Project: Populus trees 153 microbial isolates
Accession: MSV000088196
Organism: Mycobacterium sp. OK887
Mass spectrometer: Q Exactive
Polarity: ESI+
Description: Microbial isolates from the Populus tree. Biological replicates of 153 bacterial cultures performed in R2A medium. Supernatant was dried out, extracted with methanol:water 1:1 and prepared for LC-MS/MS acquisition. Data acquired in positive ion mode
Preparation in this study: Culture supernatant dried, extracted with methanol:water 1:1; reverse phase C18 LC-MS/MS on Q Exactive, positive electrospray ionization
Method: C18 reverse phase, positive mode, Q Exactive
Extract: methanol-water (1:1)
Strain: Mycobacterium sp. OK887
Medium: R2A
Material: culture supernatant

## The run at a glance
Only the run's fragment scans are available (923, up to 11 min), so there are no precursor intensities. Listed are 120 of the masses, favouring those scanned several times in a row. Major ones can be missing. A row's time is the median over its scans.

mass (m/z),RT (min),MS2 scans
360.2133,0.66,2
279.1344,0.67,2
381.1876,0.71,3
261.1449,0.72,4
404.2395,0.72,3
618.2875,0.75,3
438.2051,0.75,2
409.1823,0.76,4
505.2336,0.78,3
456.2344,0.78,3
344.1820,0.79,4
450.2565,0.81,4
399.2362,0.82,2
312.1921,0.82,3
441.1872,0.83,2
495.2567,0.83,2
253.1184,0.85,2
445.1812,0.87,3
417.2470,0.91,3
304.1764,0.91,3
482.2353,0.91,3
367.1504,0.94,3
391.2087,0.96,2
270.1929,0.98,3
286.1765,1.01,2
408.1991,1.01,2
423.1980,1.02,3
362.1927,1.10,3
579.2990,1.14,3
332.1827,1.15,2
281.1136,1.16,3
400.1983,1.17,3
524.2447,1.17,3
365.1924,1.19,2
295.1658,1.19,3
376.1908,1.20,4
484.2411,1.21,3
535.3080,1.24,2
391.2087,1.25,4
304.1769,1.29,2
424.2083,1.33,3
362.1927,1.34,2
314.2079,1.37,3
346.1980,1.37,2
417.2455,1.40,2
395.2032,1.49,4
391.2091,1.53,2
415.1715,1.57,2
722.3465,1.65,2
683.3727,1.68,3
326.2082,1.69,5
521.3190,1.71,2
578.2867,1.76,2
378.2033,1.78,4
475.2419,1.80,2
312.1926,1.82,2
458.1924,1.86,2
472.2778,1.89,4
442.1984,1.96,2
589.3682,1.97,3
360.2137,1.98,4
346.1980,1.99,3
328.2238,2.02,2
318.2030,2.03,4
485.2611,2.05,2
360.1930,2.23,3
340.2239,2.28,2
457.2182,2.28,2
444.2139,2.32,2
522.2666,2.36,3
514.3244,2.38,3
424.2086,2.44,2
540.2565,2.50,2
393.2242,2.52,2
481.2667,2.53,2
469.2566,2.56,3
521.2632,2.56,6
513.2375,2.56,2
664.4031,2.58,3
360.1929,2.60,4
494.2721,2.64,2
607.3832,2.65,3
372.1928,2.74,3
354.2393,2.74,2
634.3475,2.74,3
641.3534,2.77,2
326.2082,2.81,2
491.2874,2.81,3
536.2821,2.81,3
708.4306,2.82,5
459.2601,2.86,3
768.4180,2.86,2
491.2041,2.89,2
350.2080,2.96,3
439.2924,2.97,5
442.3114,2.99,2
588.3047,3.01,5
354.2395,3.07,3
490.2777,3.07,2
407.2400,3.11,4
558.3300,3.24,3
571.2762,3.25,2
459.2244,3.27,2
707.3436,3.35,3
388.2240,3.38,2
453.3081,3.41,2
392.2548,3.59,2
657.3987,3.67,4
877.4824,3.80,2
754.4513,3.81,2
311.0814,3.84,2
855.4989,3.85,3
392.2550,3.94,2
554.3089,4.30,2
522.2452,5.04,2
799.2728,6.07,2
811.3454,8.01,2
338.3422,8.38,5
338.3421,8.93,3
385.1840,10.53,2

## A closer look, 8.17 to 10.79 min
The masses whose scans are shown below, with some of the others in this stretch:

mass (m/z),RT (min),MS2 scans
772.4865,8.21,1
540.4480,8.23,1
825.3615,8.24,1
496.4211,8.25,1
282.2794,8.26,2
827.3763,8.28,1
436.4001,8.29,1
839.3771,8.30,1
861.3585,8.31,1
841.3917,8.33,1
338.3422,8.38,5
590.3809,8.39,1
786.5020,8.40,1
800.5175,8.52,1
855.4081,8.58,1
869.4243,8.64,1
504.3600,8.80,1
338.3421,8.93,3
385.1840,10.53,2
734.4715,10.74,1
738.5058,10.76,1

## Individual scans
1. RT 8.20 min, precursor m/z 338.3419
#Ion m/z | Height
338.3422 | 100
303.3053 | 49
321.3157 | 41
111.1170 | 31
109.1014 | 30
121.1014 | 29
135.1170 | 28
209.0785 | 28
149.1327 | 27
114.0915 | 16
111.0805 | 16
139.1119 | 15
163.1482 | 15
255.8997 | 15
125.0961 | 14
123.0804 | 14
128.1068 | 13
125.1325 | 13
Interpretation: [M+H]+ of C22H43NO. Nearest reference: FA 22:1 amide; the fit is partial.
Fragment ions:
  109.1014: C8H13+
  111.1170: C8H15+
  114.0915: C6H12NO+
  121.1014: C9H13+
  125.0961: C8H13O+
  128.1068: C7H14NO+
  135.1170: C10H15+
  139.1119: C9H15O+
  149.1327: C11H17+
  163.1482: C12H19+
  303.3053: C22H39+ (H2O + NH3 lost)
  321.3157: C22H41O+ (NH3 lost)
  338.3422: precursor

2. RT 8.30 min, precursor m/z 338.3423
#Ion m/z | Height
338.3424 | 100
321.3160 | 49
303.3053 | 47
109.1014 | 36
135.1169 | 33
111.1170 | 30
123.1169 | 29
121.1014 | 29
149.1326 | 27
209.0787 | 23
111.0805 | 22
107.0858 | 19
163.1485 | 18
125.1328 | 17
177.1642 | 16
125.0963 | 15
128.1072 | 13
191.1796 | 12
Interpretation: [M+H]+ of C22H43NO. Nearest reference: FA 22:1 amide; the fit is partial.
Fragment ions:
  107.0858: C8H11+
  109.1014: C8H13+
  111.1170: C8H15+
  121.1014: C9H13+
  123.1169: C9H15+
  125.0963: C8H13O+
  128.1072: C7H14NO+
  135.1169: C10H15+
  149.1326: C11H17+
  163.1485: C12H19+
  177.1642: C13H21+
  303.3053: C22H39+ (H2O + NH3 lost)
  321.3160: C22H41O+ (NH3 lost)
  338.3424: precursor

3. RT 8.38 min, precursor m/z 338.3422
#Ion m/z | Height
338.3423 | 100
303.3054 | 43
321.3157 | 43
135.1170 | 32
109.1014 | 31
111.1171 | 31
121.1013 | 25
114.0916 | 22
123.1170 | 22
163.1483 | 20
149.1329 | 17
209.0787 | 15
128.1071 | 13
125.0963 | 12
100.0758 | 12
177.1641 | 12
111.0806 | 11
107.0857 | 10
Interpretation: Tentative: FA 22:1 amide (C22H43NO, [M+H]+).
Fragment ions:
  109.1014: C8H13+
  111.1171: C8H15+
  114.0916: C6H12NO+
  121.1013: C9H13+
  123.1170: C9H15+
  128.1071: C7H14NO+
  135.1170: C10H15+
  149.1329: C11H17+
  163.1483: C12H19+
  177.1641: C13H21+
  303.3054: C22H39+ (H2O + NH3 lost)
  321.3157: C22H41O+ (NH3 lost)
  338.3423: precursor

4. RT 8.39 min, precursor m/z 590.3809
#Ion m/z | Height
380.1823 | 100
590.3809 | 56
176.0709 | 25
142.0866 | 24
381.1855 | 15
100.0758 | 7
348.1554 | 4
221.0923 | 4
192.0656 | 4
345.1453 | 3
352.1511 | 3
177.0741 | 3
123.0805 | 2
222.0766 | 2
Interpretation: [M+H]+ of C32H51N3O7; a weak lead is CCCCCCCCCCCCCC(=O)N(O)CCCCC(NC(=O)C1(C)COC(c2ccccc2O)=N1)C(=O)OC or something close to it. Confidence 0.50.
Structure candidates for C32H51N3O7 [M+H]+, most likely first:
  CCCCCCCCCCCCCC(=O)N(O)CCCCC(NC(=O)C1(C)COC(c2ccccc2O)=N1)C(=O)OC, p=0.12
  something else, p=0.88
Fragment ions:
  100.0758: C5H10NO+
  142.0866: C7H12NO2+
  176.0709: C10H10NO2+
  348.1554: C17H22N3O5+
  380.1823: C18H26N3O6+
  590.3809: precursor

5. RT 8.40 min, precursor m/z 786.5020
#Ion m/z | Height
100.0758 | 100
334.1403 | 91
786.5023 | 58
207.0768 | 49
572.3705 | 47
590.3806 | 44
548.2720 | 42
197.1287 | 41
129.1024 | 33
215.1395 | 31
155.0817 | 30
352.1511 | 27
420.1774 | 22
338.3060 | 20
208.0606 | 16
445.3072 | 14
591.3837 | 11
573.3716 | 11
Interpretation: Fragments with one fitting formula: 155.0817 C7H11N2O2+, 100.0758 C5H10NO+. Formula: undetermined. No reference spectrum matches.

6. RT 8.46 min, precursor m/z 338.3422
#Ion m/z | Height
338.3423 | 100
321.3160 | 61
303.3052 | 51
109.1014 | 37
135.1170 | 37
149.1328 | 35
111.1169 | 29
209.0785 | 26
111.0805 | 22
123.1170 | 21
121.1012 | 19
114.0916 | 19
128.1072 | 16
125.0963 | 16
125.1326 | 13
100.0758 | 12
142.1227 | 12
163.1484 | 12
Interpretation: Tentative: FA 22:1 amide (C22H43NO, [M+H]+).
Fragment ions:
  109.1014: C8H13+
  111.1169: C8H15+
  114.0916: C6H12NO+
  121.1012: C9H13+
  123.1170: C9H15+
  125.1326: C9H17+
  128.1072: C7H14NO+
  135.1170: C10H15+
  142.1227: C8H16NO+
  149.1328: C11H17+
  163.1484: C12H19+
  303.3052: C22H39+ (H2O + NH3 lost)
  321.3160: C22H41O+ (NH3 lost)
  338.3423: precursor

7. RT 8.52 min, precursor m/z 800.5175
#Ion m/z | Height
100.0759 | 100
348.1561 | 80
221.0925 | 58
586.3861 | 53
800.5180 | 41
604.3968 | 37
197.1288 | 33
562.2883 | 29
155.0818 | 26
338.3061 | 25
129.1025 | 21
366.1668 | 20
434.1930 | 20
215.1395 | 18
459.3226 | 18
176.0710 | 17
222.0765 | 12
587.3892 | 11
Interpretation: Fragments with one fitting formula: 155.0818 C7H11N2O2+, 100.0759 C5H10NO+. Formula: undetermined. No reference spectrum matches.

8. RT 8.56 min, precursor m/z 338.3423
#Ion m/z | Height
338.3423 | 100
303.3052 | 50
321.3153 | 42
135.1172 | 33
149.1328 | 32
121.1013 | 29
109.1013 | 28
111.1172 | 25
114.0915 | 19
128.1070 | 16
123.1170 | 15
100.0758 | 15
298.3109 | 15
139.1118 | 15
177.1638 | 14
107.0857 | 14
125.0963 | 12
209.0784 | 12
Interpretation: Tentative: FA 22:1 amide (C22H43NO, [M+H]+).
Fragment ions:
  100.0758: C5H10NO+
  107.0857: C8H11+
  109.1013: C8H13+
  111.1172: C8H15+
  114.0915: C6H12NO+
  121.1013: C9H13+
  123.1170: C9H15+
  125.0963: C8H13O+
  128.1070: C7H14NO+
  135.1172: C10H15+
  139.1118: C9H15O+
  149.1328: C11H17+
  177.1638: C13H21+
  303.3052: C22H39+ (H2O + NH3 lost)
  321.3153: C22H41O+ (NH3 lost)
  338.3423: precursor

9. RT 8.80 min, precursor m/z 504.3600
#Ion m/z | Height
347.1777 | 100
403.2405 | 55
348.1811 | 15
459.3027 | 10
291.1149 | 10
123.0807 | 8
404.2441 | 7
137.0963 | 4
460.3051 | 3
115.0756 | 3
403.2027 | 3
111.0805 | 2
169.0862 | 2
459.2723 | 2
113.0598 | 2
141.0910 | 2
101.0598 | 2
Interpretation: Mass differences fit C2H7N to 459.3027. Fragments with one fitting formula: 123.0807 C8H11O+. Ranked ion formulas (unconfirmed): C30H51NO3P+, score 0.10. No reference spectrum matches.

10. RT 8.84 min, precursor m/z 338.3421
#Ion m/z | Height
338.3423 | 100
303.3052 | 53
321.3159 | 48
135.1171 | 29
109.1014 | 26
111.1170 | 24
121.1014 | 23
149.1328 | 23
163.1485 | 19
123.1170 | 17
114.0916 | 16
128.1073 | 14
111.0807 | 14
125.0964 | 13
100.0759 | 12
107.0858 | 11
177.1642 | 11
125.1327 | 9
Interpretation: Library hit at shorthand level: FA 22:1 amide | C22H43NO | [M+H]+.
Fragment ions:
  109.1014: C8H13+
  111.1170: C8H15+
  114.0916: C6H12NO+
  121.1014: C9H13+
  123.1170: C9H15+
  125.1327: C9H17+
  128.1073: C7H14NO+
  135.1171: C10H15+
  149.1328: C11H17+
  163.1485: C12H19+
  177.1642: C13H21+
  303.3052: C22H39+ (H2O + NH3 lost)
  321.3159: C22H41O+ (NH3 lost)
  338.3423: precursor

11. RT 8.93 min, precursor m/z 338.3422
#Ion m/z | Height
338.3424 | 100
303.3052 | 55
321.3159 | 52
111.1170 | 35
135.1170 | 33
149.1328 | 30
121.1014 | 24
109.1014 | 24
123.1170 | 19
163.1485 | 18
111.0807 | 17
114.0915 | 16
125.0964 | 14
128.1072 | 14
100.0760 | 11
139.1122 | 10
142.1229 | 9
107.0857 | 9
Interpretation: C22H44NO+; most likely C22H43NO as [M+H]+. No structure assigned. Confidence 0.95.
Fragment ions:
  100.0760: C5H10NO+
  107.0857: C8H11+
  109.1014: C8H13+
  111.0807: C7H11O+
  111.1170: C8H15+
  114.0915: C6H12NO+
  121.1014: C9H13+
  123.1170: C9H15+
  125.0964: C8H13O+
  128.1072: C7H14NO+
  135.1170: C10H15+
  139.1122: C9H15O+
  142.1229: C8H16NO+
  149.1328: C11H17+
  163.1485: C12H19+
  303.3052: C22H39+ (H2O + NH3 lost)
  321.3159: C22H41O+ (NH3 lost)
  338.3424: precursor

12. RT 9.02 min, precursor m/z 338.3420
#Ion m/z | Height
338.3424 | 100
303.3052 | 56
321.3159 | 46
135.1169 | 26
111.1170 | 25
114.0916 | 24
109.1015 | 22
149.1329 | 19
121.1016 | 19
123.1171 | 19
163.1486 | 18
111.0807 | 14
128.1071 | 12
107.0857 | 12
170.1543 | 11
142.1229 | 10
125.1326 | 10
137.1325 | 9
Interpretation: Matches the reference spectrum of FA 22:1 amide: C22H43NO, ion [M+H]+.
Fragment ions:
  109.1015: C8H13+
  111.1170: C8H15+
  114.0916: C6H12NO+
  121.1016: C9H13+
  123.1171: C9H15+
  125.1326: C9H17+
  128.1071: C7H14NO+
  135.1169: C10H15+
  137.1325: C10H17+
  142.1229: C8H16NO+
  149.1329: C11H17+
  163.1486: C12H19+
  170.1543: C10H20NO+
  303.3052: C22H39+ (H2O + NH3 lost)
  321.3159: C22H41O+ (NH3 lost)
  338.3424: precursor

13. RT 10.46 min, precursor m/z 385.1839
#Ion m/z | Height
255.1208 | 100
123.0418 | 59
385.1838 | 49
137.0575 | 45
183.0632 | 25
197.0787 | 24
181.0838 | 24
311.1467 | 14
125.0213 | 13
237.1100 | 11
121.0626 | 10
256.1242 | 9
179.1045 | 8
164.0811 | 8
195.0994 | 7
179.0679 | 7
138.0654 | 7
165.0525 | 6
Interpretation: Ion formula probably C17H30NaO8+. Confidence 0.60.
Fragment ions:
  121.0626: C6H10NaO+
  123.0418: C5H8NaO2+
  125.0213: C4H6NaO3+
  137.0575: C6H10NaO2+
  165.0525: C7H10NaO3+
  179.0679: C8H12NaO3+
  179.1045: C9H16NaO2+
  181.0838: C8H14NaO3+
  183.0632: C7H12NaO4+
  195.0994: C9H16NaO3+
  197.0787: C8H14NaO4+
  237.1100: C11H18NaO4+
  255.1208: C11H20NaO5+
  311.1467: C14H24NaO6+ (C3H6O2 lost)
  385.1838: precursor

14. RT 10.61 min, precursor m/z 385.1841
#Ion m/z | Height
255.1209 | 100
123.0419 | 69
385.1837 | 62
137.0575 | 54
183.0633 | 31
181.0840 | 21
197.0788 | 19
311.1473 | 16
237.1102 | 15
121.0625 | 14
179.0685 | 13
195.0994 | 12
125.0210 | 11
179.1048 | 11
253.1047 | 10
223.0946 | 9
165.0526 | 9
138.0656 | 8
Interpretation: Ion formula probably C17H30NaO8+. Confidence 0.60.
Fragment ions:
  121.0625: C6H10NaO+
  123.0419: C5H8NaO2+
  125.0210: C4H6NaO3+
  137.0575: C6H10NaO2+
  165.0526: C7H10NaO3+
  179.0685: C8H12NaO3+
  179.1048: C9H16NaO2+
  181.0840: C8H14NaO3+
  183.0633: C7H12NaO4+
  195.0994: C9H16NaO3+
  197.0788: C8H14NaO4+
  223.0946: C10H16NaO4+
  237.1102: C11H18NaO4+
  253.1047: C11H18NaO5+
  255.1209: C11H20NaO5+
  311.1473: C14H24NaO6+ (C3H6O2 lost)
  385.1837: precursor

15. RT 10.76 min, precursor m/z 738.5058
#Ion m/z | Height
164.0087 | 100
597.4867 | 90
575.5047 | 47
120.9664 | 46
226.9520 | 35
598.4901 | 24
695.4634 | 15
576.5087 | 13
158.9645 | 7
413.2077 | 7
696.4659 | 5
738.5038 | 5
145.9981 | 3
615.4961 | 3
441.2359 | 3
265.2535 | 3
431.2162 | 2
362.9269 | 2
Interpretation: C39H74NNaO8P+; most likely C39H74NO8P as [M+Na]+. No structure assigned. Confidence 0.91.
Fragment ions:
  164.0087: C2H8NNaO4P+
  575.5047: C37H67O4+
  695.4634: C37H69NaO8P+ (C2H5N lost)
  738.5038: precursor

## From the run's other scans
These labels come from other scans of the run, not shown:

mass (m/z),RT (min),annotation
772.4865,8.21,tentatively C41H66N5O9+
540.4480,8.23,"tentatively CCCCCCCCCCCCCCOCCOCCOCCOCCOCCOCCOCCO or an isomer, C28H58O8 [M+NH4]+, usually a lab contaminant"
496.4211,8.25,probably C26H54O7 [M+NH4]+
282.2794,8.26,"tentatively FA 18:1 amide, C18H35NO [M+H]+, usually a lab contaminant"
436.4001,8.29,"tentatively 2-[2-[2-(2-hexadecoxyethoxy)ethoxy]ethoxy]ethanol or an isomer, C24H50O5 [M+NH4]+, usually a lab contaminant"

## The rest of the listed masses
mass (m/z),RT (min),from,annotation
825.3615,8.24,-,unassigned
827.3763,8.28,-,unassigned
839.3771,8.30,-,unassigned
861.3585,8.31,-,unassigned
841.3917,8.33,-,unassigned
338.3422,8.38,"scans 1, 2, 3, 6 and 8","tentatively FA 22:1 amide or an isomer, C22H43NO [M+H]+, usually a lab contaminant"
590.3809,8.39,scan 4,"tentatively CCCCCCCCCCCCCC(=O)N(O)CCCCC(NC(=O)C1(C)COC(c2ccccc2O)=N1)C(=O)OC or an isomer, C32H51N3O7 [M+H]+"
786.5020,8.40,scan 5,unassigned
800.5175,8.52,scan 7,unassigned
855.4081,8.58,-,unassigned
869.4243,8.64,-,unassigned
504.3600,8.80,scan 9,unassigned
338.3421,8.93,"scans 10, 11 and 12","putatively FA 22:1 amide, C22H43NO [M+H]+, usually a lab contaminant"
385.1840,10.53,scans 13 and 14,tentatively C17H30NaO8+
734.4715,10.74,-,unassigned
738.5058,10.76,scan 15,probably C39H74NO8P [M+Na]+